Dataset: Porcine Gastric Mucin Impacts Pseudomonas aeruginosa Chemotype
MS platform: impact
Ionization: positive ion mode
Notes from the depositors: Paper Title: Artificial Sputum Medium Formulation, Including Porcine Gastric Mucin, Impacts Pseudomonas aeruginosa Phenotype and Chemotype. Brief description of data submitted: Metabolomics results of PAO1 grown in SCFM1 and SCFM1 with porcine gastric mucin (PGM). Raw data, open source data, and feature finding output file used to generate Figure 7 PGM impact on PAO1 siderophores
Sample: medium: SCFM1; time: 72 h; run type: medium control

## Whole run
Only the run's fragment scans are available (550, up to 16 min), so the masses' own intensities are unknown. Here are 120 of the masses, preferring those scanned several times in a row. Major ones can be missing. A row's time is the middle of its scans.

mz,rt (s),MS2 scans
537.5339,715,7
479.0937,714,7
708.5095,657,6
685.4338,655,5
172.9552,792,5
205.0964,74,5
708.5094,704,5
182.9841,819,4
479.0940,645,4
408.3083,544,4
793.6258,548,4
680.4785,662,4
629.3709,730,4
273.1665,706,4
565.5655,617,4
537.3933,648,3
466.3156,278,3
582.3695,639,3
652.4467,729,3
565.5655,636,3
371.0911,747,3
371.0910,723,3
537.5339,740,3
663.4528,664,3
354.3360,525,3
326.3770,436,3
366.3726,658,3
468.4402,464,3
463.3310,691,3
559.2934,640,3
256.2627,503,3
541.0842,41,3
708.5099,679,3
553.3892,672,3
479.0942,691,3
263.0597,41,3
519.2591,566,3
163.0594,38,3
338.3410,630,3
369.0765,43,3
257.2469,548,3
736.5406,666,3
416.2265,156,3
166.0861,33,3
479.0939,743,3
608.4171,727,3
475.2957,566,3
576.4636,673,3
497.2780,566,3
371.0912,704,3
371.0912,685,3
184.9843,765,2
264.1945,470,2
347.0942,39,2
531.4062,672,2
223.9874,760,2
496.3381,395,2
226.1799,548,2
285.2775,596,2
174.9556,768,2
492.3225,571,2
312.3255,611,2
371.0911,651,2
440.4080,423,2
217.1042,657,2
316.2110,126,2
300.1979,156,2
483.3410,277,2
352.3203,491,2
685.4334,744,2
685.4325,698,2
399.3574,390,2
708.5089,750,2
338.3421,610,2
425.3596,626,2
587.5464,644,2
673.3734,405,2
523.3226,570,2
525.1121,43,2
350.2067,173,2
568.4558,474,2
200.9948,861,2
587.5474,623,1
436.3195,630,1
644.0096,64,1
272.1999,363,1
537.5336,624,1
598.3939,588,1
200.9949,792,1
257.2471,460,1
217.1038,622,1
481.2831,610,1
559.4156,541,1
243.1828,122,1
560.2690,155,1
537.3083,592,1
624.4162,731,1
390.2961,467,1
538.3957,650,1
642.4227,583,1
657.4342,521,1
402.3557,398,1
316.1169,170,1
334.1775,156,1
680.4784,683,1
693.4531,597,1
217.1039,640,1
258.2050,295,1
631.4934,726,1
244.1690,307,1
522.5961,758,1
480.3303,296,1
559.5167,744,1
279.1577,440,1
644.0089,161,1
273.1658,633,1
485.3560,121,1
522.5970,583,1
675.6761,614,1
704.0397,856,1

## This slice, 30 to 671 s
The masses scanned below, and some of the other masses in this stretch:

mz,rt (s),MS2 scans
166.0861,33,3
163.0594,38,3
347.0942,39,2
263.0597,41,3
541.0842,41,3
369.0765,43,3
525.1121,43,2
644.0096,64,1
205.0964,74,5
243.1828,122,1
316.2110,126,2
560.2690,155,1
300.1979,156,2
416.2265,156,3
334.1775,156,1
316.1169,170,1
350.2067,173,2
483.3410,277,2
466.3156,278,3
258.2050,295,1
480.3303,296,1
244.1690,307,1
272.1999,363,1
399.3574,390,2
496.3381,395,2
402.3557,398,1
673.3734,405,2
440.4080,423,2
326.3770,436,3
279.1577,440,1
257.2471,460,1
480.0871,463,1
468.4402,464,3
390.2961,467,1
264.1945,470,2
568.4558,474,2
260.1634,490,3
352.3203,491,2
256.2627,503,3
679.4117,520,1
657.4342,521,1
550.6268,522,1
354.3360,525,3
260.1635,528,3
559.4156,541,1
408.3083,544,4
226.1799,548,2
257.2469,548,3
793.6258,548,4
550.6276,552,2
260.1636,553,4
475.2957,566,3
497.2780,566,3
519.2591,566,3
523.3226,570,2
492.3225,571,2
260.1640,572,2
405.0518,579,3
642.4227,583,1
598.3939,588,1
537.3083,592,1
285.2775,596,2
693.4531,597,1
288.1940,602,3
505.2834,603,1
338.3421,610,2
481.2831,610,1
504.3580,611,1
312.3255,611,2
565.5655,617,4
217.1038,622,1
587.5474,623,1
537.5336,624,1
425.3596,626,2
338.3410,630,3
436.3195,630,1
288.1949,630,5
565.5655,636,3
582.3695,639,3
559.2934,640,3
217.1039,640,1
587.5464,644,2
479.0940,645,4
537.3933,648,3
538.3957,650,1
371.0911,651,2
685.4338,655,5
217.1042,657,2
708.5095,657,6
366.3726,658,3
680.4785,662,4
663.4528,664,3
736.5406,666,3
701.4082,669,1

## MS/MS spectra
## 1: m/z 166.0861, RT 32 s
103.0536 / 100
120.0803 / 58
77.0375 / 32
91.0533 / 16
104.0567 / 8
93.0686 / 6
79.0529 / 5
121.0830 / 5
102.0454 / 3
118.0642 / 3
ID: [M+H]+ of Phenylalanine (C9H11NO2); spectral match. NC(Cc1ccccc1)C(=O)O A positional isomer or stereoisomer could give the same spectrum.
Annotated peaks: 77.0375 C6H5+ phenyl | 79.0529 C6H7+ (piece *c1ccccc1) | 91.0533 C7H7+ benzyl/tropylium | 93.0686 C7H9+ (piece *Cc1ccccc1) | 103.0536 C8H7+ loss of CH5NO2 | 118.0642 C8H8N+ loss of CH4O2 | 120.0803 C8H10N+ phenylalanine immonium

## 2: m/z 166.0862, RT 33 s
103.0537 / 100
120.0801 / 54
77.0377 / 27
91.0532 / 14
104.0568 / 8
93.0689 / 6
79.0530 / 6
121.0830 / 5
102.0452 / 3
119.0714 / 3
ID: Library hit: Phenylalanine; C9H11NO2; [M+H]+; NC(Cc1ccccc1)C(=O)O.
Annotated peaks: 77.0377 C6H5+ phenyl | 79.0530 C6H7+ (piece *c1ccccc1) | 91.0532 C7H7+ benzyl/tropylium | 93.0689 C7H9+ (piece *Cc1ccccc1) | 103.0537 C8H7+ loss of CH5NO2 | 120.0801 C8H10N+ phenylalanine immonium

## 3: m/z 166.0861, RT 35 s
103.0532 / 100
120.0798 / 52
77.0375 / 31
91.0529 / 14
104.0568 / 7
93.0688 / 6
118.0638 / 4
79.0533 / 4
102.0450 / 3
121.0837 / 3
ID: [M+H]+ of Phenylalanine (C9H11NO2); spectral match. NC(Cc1ccccc1)C(=O)O.
Annotated peaks: 77.0375 C6H5+ phenyl | 79.0533 C6H7+ (piece *c1ccccc1) | 91.0529 C7H7+ benzyl/tropylium | 93.0688 C7H9+ (piece *Cc1ccccc1) | 103.0532 C8H7+ loss of CH5NO2 | 118.0638 C8H8N+ loss of CH4O2 | 120.0798 C8H10N+ phenylalanine immonium

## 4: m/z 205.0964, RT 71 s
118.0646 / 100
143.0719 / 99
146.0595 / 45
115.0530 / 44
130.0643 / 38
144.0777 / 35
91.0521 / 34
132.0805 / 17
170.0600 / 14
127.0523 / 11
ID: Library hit: Tryptophan; C11H12N2O2; [M+H]+; NC(Cc1c[nH]c2ccccc12)C(=O)O. Isomers are not excluded.
Annotated peaks: 115.0530 C9H7+ loss of C2H6N2O2 | 118.0646 C8H8N+ (piece *c1c[nH]c2ccccc12) | 130.0643 C9H8N+ indolylmethyl (quinolinium) | 132.0805 C9H10N+ (piece *Cc1c[nH]c2ccccc12) | 143.0719 C10H9N+• | 146.0595 C9H8NO+ loss of C2H5NO | 170.0600 C11H8NO+ loss of H2O + NH3

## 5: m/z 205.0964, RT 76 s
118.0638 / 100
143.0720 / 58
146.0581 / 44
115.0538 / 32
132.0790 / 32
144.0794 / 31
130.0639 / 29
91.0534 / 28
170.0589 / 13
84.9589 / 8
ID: C11H12N2O2, seen as [M+H]+. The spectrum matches Tryptophan, NC(Cc1c[nH]c2ccccc12)C(=O)O (MSI level 2).
Annotated peaks: 91.0534 C7H7+ | 115.0538 C9H7+ loss of C2H6N2O2 | 118.0638 C8H8N+ (piece *c1c[nH]c2ccccc12) | 130.0639 C9H8N+ indolylmethyl (quinolinium) | 143.0720 C10H9N+• | 144.0794 C10H10N+ loss of CH3NO2

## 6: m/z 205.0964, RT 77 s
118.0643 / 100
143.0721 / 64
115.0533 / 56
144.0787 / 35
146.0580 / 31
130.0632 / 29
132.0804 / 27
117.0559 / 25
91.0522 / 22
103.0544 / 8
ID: Level 2: Tryptophan | C11H12N2O2 | [M+H]+ | NC(Cc1c[nH]c2ccccc12)C(=O)O.
Annotated peaks: 115.0533 C9H7+ loss of C2H6N2O2 | 117.0559 C8H7N+• | 118.0643 C8H8N+ (piece *c1c[nH]c2ccccc12) | 132.0804 C9H10N+ (piece *Cc1c[nH]c2ccccc12) | 143.0721 C10H9N+•

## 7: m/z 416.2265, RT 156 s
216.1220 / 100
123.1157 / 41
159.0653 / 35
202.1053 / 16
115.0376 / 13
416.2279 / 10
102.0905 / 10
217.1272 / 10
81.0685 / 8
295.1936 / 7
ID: Likely formula C20H33NO8 ([M+H]+, ion C20H34NO8+).
Annotated peaks: 81.0685 C6H9+ | 102.0905 C5H12NO+ | 115.0376 C5H7O3+ | 123.1157 C9H15+ | 159.0653 C7H11O4+ | 202.1053 C9H16NO4+ | 216.1220 C10H18NO4+ | 416.2279 precursor
Chance of each structure for C20H33NO8 [M+H]+: 17% COC(=O)CCC(=O)OCCN1C(C)(C)CC(OC(=O)CCC(=O)O)CC1(C)C (in silico) | 83% something else

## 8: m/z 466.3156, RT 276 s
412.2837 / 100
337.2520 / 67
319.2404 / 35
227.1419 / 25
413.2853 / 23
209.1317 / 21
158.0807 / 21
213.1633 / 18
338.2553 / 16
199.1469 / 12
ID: Tentative: glycocholic acid (C26H43NO6, [M+H]+), CC(CCC(=O)NCC(=O)O)C1CCC2C3C(O)CC4CC(O)CCC4(C)C3CC(O)C12C, or a close isomer. Could also be glycohyocholic acid (CC(CCC(=O)NCC(=O)O)C1CCC2C3C(O)C(O)C4CC(O)CCC4(C)C3CCC12C).
Annotated peaks: 158.0807 C7H12NO3+ | 199.1469 C15H19+ | 209.1317 C16H17+ | 213.1633 C16H21+ | 227.1419 C16H19O+ | 319.2404 C24H31+ | 337.2520 C24H33O+ | 412.2837 C26H38NO3+ loss of 3 H2O

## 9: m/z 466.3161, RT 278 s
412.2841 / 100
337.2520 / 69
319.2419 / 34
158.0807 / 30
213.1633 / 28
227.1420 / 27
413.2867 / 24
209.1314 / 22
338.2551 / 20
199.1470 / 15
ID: Formula C26H43NO6, ion [M+H]+. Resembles glycocholic acid (C12CC(O)CCC1(C)C1CC(O)C3(C)C(C(C)CCC(=O)NCC(=O)O)CCC3C1C(O)C2) but not peak for peak; possibly an isomer. The isomer glycohyocholic acid (CC(CCC(=O)NCC(=O)O)C1CCC2C3C(O)C(O)C4CC(O)CCC4(C)C3CCC12C) fits about as well.
Annotated peaks: 158.0807 C7H12NO3+ | 199.1470 C15H19+ | 209.1314 C16H17+ | 213.1633 C16H21+ | 227.1420 C16H19O+ | 319.2419 C24H31+ | 337.2520 C24H33O+ | 412.2841 C26H38NO3+ loss of 3 H2O

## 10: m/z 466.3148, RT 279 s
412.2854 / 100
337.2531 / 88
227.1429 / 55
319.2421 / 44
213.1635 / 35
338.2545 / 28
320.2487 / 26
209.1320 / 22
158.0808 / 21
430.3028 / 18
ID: Level 3: C26H43NO6 | [M+H]+ | glycocholic acid or isomer | CC(CCC(=O)NCC(=O)O)C1CCC2C3C(O)CC4CC(O)CCC4(C)C3CC(O)C12C.
Annotated peaks: 158.0808 C7H12NO3+ | 209.1320 C16H17+ | 213.1635 C16H21+ | 227.1429 C16H19O+ | 319.2421 C24H31+ | 337.2531 C24H33O+ | 412.2854 C26H38NO3+ loss of 3 H2O

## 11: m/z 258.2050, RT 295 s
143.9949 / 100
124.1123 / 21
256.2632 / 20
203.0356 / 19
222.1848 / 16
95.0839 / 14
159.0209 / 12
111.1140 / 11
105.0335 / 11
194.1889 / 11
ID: Precursor loses CH2O2 + H2O to 194.1889. By mass alone: 124.1123 C8H14N+.

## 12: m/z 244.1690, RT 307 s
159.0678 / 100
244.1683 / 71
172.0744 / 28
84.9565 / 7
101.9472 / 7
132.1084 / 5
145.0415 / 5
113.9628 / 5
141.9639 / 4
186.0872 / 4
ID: Best structure, with high confidence: HHQ, CCCCCCCc1cc(=O)c2ccccc2[nH]1 (C16H21NO, [M+H]+). This scan alone may not settle the call.
Annotated peaks: 159.0678 C10H9NO+• | 172.0744 C11H10NO+ (piece *CCc1cc(=O)c2ccccc2[nH]1) | 244.1683 precursor
Chance of each structure for C16H21NO [M+H]+: 93% HHQ, CCCCCCCc1cc(=O)c2ccccc2[nH]1 | 7% something else

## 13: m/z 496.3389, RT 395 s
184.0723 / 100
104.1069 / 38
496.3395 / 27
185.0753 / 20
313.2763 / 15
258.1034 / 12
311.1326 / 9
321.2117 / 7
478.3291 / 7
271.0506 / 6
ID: Fragments are those of a lysophosphatidylcholine. Mass fits LPC 16:0, C24H50NO7P, as [M+H]+. The spectrum gives chain length, not branching or attachment site.
Annotated peaks: 104.1069 C5H14NO+ | 184.0723 C5H15NO4P+ | 313.2763 C22H35N+• | 478.3291 C24H49NO6P+ loss of H2O | 496.3395 precursor

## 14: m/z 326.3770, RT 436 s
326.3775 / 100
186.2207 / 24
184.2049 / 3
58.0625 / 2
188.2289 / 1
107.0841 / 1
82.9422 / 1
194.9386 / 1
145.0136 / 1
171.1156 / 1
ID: [M]+ of C22H48N: Didecyl-dimethylammonium, CCCCCCCCCC[N+](C)(C)CCCCCCCCCC, or an isomer much like it.
Annotated peaks: 184.2049 C12H26N+ | 186.2207 C12H28N+ | 326.3775 precursor
Chance of each structure for C22H48N [M]+: 33% Didecyl-dimethylammonium, CCCCCCCCCC[N+](C)(C)CCCCCCCCCC | 3% decyl-dimethyl-(8-methylnonyl)azanium, CCCCCCCCCC[N+](C)(C)CCCCCCCC(C)C | 64% something else

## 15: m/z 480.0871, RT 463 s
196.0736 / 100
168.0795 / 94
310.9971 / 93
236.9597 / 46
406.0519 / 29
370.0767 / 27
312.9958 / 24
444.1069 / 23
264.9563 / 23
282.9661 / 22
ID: The ion is C25H20Cl2N3O3+.
Annotated peaks: 168.0795 C12H10N+ | 282.9661 C11H5Cl2N2O3+ | 310.9971 C13H9Cl2N2O3+ | 370.0767 C21H18Cl2NO+ | 406.0519 C24H16Cl2O2+• | 444.1069 C25H19ClN3O3+ loss of HCl

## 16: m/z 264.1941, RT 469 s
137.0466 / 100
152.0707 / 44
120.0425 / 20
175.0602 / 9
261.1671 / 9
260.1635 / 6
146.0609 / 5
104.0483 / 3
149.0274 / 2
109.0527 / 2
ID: Likely formula C16H25NO2 ([M+H]+, ion C16H26NO2+).
Annotated peaks: 137.0466 C7H7NO2+• | 152.0707 C8H10NO2+

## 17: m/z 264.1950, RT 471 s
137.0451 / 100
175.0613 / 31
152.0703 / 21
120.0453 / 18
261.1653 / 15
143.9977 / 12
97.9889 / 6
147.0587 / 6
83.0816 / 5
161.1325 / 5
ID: The ion is C16H26NO2+. This scan alone may not settle the call. Some main peaks are unassigned, so the spectrum may be mixed.

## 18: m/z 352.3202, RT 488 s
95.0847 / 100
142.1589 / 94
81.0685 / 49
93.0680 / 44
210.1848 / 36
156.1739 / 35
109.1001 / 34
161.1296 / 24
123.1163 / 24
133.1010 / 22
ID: The ion is C22H42NO2+.
Annotated peaks: 81.0685 C6H9+ | 95.0847 C7H11+ | 109.1001 C8H13+ | 123.1163 C9H15+ | 133.1010 C10H13+ | 142.1589 C9H20N+ | 156.1739 C10H22N+ | 210.1848 C13H24NO+

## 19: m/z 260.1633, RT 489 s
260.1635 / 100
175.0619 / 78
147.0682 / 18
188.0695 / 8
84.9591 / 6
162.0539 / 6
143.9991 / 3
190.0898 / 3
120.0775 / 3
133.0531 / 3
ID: Level 3: C16H21NO2 | [M+H]+ | 2-heptyl-3-hydroxy-4(1H)-Quinolone or isomer | CCCCCCCc1[nH]c2ccccc2c(=O)c1O.
Annotated peaks: 147.0682 C9H9NO+• | 162.0539 C9H8NO2+ loss of C7H14 | 175.0619 C10H9NO2+• | 188.0695 C11H10NO2+ loss of C5H12 | 260.1635 precursor

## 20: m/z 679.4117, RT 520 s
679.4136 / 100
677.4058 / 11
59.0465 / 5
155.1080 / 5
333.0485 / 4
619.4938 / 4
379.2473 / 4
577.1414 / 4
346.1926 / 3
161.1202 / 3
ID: Ion formula probably C39H60NaO8+. Another ion of the same compound would help confirm this.

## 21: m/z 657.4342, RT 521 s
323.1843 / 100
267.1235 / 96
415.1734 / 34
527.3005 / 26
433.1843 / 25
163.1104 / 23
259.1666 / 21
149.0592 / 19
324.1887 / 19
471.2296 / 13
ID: [M+H]+ of C39H60O8; best candidate, uncertain: CC(C)(C)c1cc(CCC(=O)OCC(CO)(CO)COC(=O)CCc2cc(C(C)(C)C)c(O)c(C(C)(C)C)c2)cc(C(C)(C)C)c1O.
Annotated peaks: 149.0592 C9H9O2+ | 163.1104 C11H15O+ | 259.1666 C17H23O2+ | 323.1843 C18H27O5+ | 415.1734 C23H27O7+ | 433.1843 C23H29O8+ | 527.3005 C31H43O7+
Chance of each structure for C39H60O8 [M+H]+: 61% CC(C)(C)c1cc(CCC(=O)OCC(CO)(CO)COC(=O)CCc2cc(C(C)(C)C)c(O)c(C(C)(C)C)c2)cc(C(C)(C)C)c1O | 7% CC(C)(C)c1cc(CCC(=O)OCC(C)(COC(=O)CCc2cc(C(C)(C)C)c(O)c(C(C)(C)C)c2)C(O)O)cc(C(C)(C)C)c1O | 32% something else

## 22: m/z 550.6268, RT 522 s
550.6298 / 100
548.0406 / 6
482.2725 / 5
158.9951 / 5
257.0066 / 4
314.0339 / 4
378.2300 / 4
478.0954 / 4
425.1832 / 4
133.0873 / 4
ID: Ion formula probably C38H80N+.

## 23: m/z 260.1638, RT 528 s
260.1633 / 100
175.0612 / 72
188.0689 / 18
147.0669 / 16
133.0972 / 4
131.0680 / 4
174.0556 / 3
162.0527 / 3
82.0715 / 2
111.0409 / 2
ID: 2-heptyl-3-hydroxy-4(1H)-Quinolone, C16H21NO2, [M+H]+, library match (level 2). SMILES CCCCCCCc1[nH]c2ccccc2c(=O)c1O.
Annotated peaks: 147.0669 C9H9NO+• | 175.0612 C10H9NO2+• | 188.0689 C11H10NO2+ (piece *CCc1[nH]c2ccccc2c(=O)c1O) | 260.1633 precursor

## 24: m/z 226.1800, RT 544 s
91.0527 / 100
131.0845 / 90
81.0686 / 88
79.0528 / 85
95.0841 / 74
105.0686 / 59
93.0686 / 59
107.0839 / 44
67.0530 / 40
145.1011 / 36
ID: The ion is C13H24NO2+.
Annotated peaks: 67.0530 C5H7+ | 79.0528 C6H7+ | 81.0686 C6H9+ | 91.0527 C7H7+ | 93.0686 C7H9+ | 95.0841 C7H11+ | 105.0686 C8H9+ | 131.0845 C10H11+ | 145.1011 C11H13+

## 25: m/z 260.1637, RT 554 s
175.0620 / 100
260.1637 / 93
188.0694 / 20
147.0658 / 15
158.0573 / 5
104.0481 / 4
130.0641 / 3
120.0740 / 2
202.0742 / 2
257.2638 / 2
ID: [M+H]+ of 2-heptyl-3-hydroxy-4(1H)-Quinolone (C16H21NO2); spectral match. CCCCCCCc1[nH]c2ccccc2c(=O)c1O.
Annotated peaks: 104.0481 C7H6N+ | 130.0641 C9H8N+ | 175.0620 C10H9NO2+• | 188.0694 C11H10NO2+ (piece *CCc1[nH]c2ccccc2c(=O)c1O) | 260.1637 precursor

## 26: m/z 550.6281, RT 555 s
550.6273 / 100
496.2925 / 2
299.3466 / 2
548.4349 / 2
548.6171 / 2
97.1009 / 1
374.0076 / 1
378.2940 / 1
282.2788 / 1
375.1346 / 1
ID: Ion formula probably C38H80N+.

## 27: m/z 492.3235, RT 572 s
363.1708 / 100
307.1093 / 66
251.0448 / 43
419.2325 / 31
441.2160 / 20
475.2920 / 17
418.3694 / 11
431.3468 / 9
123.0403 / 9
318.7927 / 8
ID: The ion is C28H47NO4P+. Another ion of the same compound would help confirm this.
Annotated peaks: 251.0448 C12H12O4P+ | 307.1093 C16H20O4P+ | 363.1708 C20H28O4P+ | 419.2325 C24H36O4P+ loss of C4H11N | 475.2920 C28H44O4P+ loss of NH3

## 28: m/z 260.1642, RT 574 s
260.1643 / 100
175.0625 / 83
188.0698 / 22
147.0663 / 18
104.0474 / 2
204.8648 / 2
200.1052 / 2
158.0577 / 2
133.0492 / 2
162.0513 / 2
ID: Level 2: 2-heptyl-3-hydroxy-4(1H)-Quinolone | C16H21NO2 | [M+H]+ | CCCCCCCc1[nH]c2ccccc2c(=O)c1O.
Annotated peaks: 147.0663 C9H9NO+• | 175.0625 C10H9NO2+• | 188.0698 C11H10NO2+ (piece *CCc1[nH]c2ccccc2c(=O)c1O) | 200.1052 C13H14NO+ loss of C3H8O | 260.1643 precursor

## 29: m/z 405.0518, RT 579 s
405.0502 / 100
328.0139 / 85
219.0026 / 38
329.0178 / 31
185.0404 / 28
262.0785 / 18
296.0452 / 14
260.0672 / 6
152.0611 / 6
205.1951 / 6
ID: Likely formula C24H18ClS2 ([M]+, ion C24H18ClS2+).
Annotated peaks: 185.0404 C12H9S+ | 219.0026 C12H8ClS+ | 262.0785 C18H14S+• | 328.0139 C18H13ClS2+• | 405.0502 precursor
Chance of each structure for C24H18ClS2 [M]+: 15% Clc1ccc(Sc2ccc([S+](c3ccccc3)c3ccccc3)cc2)cc1 (in silico) | 6% (4-chlorophenyl)-phenyl-(4-phenylsulfanylphenyl)sulfanium, Clc1ccc([S+](c2ccccc2)c2ccc(Sc3ccccc3)cc2)cc1 | 79% something else

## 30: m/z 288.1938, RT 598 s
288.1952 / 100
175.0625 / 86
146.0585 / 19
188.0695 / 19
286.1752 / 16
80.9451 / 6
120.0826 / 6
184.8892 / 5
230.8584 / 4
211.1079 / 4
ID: The ion is C18H26NO2+.
Annotated peaks: 146.0585 C9H8NO+ | 175.0625 C10H9NO2+• | 188.0695 C11H10NO2+ | 288.1952 precursor

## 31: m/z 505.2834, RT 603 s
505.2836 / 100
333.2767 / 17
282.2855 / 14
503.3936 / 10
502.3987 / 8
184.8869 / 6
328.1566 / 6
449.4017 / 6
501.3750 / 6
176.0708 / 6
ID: Unknown.

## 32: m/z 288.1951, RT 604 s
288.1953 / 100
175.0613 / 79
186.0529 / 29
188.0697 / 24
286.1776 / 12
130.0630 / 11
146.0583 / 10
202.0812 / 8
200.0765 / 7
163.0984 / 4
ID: The ion is C18H26NO2+.
Annotated peaks: 146.0583 C9H8NO+ | 175.0613 C10H9NO2+• | 188.0697 C11H10NO2+ | 288.1953 precursor

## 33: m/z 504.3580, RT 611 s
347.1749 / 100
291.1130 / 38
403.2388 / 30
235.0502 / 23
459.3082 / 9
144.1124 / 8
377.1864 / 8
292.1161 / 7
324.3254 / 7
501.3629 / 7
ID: [M+NH4]+ of C30H47O3P; best candidate, uncertain: bis(2,4-ditert-butylphenyl) ethyl phosphite, CCOP(Oc1ccc(C(C)(C)C)cc1C(C)(C)C)Oc1ccc(C(C)(C)C)cc1C(C)(C)C.
Annotated peaks: 235.0502 C12H12O3P+ | 291.1130 C16H20O3P+ | 347.1749 C20H28O3P+ | 403.2388 C24H36O3P+
Chance of each structure for C30H47O3P [M+NH4]+: 58% bis(2,4-ditert-butylphenyl) ethyl phosphite, CCOP(Oc1ccc(C(C)(C)C)cc1C(C)(C)C)Oc1ccc(C(C)(C)C)cc1C(C)(C)C | 42% something else

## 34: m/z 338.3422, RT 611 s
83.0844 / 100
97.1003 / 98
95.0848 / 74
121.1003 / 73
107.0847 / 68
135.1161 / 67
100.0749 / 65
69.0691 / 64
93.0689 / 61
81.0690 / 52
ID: The ion is C22H44NO+. Likely class: Fatty Acyls.
Annotated peaks: 69.0691 C5H9+ | 81.0690 C6H9+ | 83.0844 C6H11+ | 93.0689 C7H9+ | 95.0848 C7H11+ | 97.1003 C7H13+ | 100.0749 C5H10NO+ | 107.0847 C8H11+ | 121.1003 C9H13+ | 135.1161 C10H15+

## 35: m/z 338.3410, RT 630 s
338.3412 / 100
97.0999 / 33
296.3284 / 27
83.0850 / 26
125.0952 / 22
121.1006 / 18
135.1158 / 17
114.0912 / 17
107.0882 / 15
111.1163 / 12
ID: Likely formula C22H43NO ([M+H]+, ion C22H44NO+).
Annotated peaks: 83.0850 C6H11+ | 97.0999 C7H13+ | 111.1163 C8H15+ | 114.0912 C6H12NO+ | 121.1006 C9H13+ | 125.0952 C8H13O+ | 135.1158 C10H15+ | 296.3284 C20H42N+ loss of C2H2O | 338.3412 precursor

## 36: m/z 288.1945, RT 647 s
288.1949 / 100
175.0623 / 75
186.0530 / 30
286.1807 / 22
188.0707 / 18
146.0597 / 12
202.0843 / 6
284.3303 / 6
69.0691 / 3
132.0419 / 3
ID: The ion is C18H26NO2+. Likely class: Quinolines and derivatives.
Annotated peaks: 69.0691 C5H9+ | 146.0597 C9H8NO+ | 175.0623 C10H9NO2+• | 188.0707 C11H10NO2+ | 202.0843 C12H12NO2+ loss of C6H14 | 288.1949 precursor

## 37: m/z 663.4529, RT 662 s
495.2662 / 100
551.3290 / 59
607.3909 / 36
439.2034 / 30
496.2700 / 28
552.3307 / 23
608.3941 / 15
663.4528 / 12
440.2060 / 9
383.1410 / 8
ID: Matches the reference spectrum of Tris(2,4-di-tert-butylphenyl)phosphate. Formula C42H63O4P, ion [M+H]+, structure CC(C)(C)c1ccc(OP(=O)(Oc2ccc(C(C)(C)C)cc2C(C)(C)C)Oc2ccc(C(C)(C)C)cc2C(C)(C)C)c(C(C)(C)C)c1.
Annotated peaks: 383.1410 C22H24O4P+ | 439.2034 C26H32O4P+ | 495.2662 C30H40O4P+ | 551.3290 C34H48O4P+ | 607.3909 C38H56O4P+ loss of C4H8 | 663.4528 precursor

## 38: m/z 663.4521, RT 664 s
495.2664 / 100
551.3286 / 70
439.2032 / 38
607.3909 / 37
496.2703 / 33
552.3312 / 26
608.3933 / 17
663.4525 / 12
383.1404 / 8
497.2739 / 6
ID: Tris(2,4-di-tert-butylphenyl)phosphate, C42H63O4P, [M+H]+, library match (level 2). SMILES C(C)(C)(C)c1cc(C(C)(C)C)ccc1OP(=O)(Oc1ccc(C(C)(C)C)cc1C(C)(C)C)Oc1ccc(C(C)(C)C)cc1C(C)(C)C.
Annotated peaks: 383.1404 C22H24O4P+ | 439.2032 C26H32O4P+ | 495.2664 C30H40O4P+ | 551.3286 C34H48O4P+ | 607.3909 C38H56O4P+ loss of C4H8 | 663.4525 precursor

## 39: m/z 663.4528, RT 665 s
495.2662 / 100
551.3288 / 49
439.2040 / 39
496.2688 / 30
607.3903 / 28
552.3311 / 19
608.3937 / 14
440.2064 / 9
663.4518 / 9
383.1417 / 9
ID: Level 2: Tris(2,4-di-tert-butylphenyl)phosphate | C42H63O4P | [M+H]+ | CC(C)(C)c1ccc(OP(=O)(Oc2ccc(C(C)(C)C)cc2C(C)(C)C)Oc2ccc(C(C)(C)C)cc2C(C)(C)C)c(C(C)(C)C)c1.
Annotated peaks: 439.2040 C26H32O4P+ | 495.2662 C30H40O4P+ | 551.3288 C34H48O4P+ | 607.3903 C38H56O4P+ loss of C4H8 | 663.4518 precursor

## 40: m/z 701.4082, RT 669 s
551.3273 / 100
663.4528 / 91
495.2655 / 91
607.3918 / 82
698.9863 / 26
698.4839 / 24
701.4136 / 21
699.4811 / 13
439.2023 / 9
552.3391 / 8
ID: Ion formula probably C42H63KO4P+. Another ion of the same compound would help confirm this.

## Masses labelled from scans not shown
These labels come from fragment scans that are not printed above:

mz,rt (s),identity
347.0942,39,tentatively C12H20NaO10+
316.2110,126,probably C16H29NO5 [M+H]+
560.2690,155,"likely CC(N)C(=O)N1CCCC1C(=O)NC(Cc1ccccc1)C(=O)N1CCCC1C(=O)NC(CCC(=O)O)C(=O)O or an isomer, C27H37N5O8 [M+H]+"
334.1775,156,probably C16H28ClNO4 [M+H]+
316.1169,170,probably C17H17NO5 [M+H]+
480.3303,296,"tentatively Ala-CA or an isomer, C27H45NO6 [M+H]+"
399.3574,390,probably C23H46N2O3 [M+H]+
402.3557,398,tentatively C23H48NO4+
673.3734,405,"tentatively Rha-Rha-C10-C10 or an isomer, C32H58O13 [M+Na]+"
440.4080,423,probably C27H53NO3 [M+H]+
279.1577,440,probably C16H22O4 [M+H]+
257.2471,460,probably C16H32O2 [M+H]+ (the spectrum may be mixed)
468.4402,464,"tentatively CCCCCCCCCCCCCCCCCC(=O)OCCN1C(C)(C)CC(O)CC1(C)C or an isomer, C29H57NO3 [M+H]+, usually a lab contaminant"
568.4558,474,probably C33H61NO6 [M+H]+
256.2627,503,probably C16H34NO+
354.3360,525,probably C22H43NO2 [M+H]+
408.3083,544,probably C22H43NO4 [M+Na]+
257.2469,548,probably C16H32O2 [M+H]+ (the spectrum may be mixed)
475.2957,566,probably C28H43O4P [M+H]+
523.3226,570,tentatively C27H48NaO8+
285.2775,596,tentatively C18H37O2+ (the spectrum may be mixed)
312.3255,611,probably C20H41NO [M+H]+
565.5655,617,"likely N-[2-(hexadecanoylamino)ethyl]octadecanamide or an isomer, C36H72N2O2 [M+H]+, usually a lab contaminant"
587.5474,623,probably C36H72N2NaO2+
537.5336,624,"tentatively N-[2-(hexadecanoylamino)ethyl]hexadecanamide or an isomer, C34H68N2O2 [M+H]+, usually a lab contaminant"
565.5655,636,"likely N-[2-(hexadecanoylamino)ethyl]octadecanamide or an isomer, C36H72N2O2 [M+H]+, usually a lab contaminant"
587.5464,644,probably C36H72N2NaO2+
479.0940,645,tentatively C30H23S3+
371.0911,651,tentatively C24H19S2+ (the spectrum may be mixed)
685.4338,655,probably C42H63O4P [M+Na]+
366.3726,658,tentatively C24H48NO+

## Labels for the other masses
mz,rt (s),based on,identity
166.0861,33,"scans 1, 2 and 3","putatively Phenylalanine, C9H11NO2 [M+H]+"
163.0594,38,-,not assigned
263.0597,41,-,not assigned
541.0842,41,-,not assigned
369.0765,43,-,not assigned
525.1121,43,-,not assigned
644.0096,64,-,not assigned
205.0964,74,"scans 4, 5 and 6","putatively Tryptophan, C11H12N2O2 [M+H]+"
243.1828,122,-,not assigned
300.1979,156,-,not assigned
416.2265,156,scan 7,probably C20H33NO8 [M+H]+
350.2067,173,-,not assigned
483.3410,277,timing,probably [M+NH4]+ of the molecule that gives 466.3156 (tentatively glycocholic acid or an isomer)
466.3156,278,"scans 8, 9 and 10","tentatively glycocholic acid or an isomer, C26H43NO6 [M+H]+"
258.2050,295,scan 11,not assigned
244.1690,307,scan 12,"likely HHQ, C16H21NO [M+H]+"
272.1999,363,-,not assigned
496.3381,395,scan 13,"LPC 16:0, C24H50NO7P [M+H]+"
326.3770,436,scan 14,"Didecyl-dimethylammonium or an isomer, C22H48N [M]+, usually a lab contaminant"
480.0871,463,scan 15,C25H20Cl2N3O3+
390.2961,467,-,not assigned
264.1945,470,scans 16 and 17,probably C16H25NO2 [M+H]+
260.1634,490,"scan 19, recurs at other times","tentatively 2-heptyl-3-hydroxy-4(1H)-Quinolone or an isomer, C16H21NO2 [M+H]+ (perhaps background, or a peak's tail)"
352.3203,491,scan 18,C22H42NO2+
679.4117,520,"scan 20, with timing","probably [M+Na]+ of the molecule that gives 657.4342 (C39H60O8), usually a lab contaminant"
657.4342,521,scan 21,"tentatively CC(C)(C)c1cc(CCC(=O)OCC(CO)(CO)COC(=O)CCc2cc(C(C)(C)C)c(O)c(C(C)(C)C)c2)cc(C(C)(C)C)c1O, C39H60O8 [M+H]+, usually a lab contaminant"
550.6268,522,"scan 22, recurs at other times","tentatively C38H80N+ (perhaps background, or a peak's tail)"
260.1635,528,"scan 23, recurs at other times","putatively 2-heptyl-3-hydroxy-4(1H)-Quinolone, C16H21NO2 [M+H]+ (perhaps background, or a peak's tail)"
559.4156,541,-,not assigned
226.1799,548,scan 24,C13H24NO2+
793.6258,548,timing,probably [2M+Na]+ of the molecule that gives 408.3083 (C22H43NO4)
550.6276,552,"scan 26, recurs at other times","tentatively C38H80N+ (perhaps background, or a peak's tail)"
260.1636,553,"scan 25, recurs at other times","putatively 2-heptyl-3-hydroxy-4(1H)-Quinolone, C16H21NO2 [M+H]+ (perhaps background, or a peak's tail)"
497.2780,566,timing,probably [M+Na]+ of the molecule that gives 475.2957 (C28H43O4P)
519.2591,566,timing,probably [M+2Na-H]+ of the molecule that gives 475.2957 (C28H43O4P)
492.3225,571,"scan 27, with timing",probably [M+NH4]+ of the molecule that gives 475.2957 (C28H43O4P)
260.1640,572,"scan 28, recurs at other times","putatively 2-heptyl-3-hydroxy-4(1H)-Quinolone, C16H21NO2 [M+H]+ (perhaps background, or a peak's tail)"
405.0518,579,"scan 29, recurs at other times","probably C24H18ClS2 [M]+ (perhaps background, or a peak's tail)"
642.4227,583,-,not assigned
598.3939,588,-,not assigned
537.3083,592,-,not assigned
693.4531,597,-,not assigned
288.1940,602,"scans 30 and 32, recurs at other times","C18H26NO2+ (perhaps background, or a peak's tail)"
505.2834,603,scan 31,not assigned
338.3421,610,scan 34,C22H44NO+
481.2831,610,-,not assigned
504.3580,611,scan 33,"tentatively bis(2,4-ditert-butylphenyl) ethyl phosphite, C30H47O3P [M+NH4]+, usually a lab contaminant"
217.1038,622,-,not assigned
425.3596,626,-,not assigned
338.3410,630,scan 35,probably C22H43NO [M+H]+
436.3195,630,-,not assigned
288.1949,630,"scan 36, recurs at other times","C18H26NO2+ (perhaps background, or a peak's tail)"
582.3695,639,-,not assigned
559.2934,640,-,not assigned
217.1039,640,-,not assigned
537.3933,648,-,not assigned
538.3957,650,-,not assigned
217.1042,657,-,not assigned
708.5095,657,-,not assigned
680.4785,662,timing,"probably [M+NH4]+ of the molecule that gives 663.4528 (putatively Tris(2,4-di-tert-butylphenyl)phosphate), usually a lab contaminant"
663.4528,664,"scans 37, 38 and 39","putatively Tris(2,4-di-tert-butylphenyl)phosphate, C42H63O4P [M+H]+, usually a lab contaminant"
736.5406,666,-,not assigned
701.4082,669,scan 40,tentatively C42H63KO4P+

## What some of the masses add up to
- At 278 s, 2 masses probably come from one molecule, tentatively glycocholic acid or an isomer (C26H43NO6): 466.3156 [M+H]+ and 483.3410 [M+NH4]+.
- At 521 s, 2 masses probably come from one molecule, tentatively CC(C)(C)c1cc(CCC(=O)OCC(CO)(CO)COC(=O)CCc2cc(C(C)(C)C)c(O)c(C(C)(C)C)c2)cc(C(C)(C)C)c1O (C39H60O8), usually a lab contaminant: 657.4342 [M+H]+ and 679.4117 [M+Na]+.
- At 544 s, 2 masses probably come from one molecule, C22H43NO4: 408.3083 [M+Na]+ and 793.6258 [2M+Na]+.
- At 566 s, 4 masses probably come from one molecule, C28H43O4P: 475.2957 [M+H]+, 497.2780 [M+Na]+, 492.3225 [M+NH4]+ and 519.2591 [M+2Na-H]+.
- At 664 s, 2 masses probably come from one molecule, putatively Tris(2,4-di-tert-butylphenyl)phosphate (C42H63O4P), usually a lab contaminant: 663.4528 [M+H]+ and 680.4785 [M+NH4]+.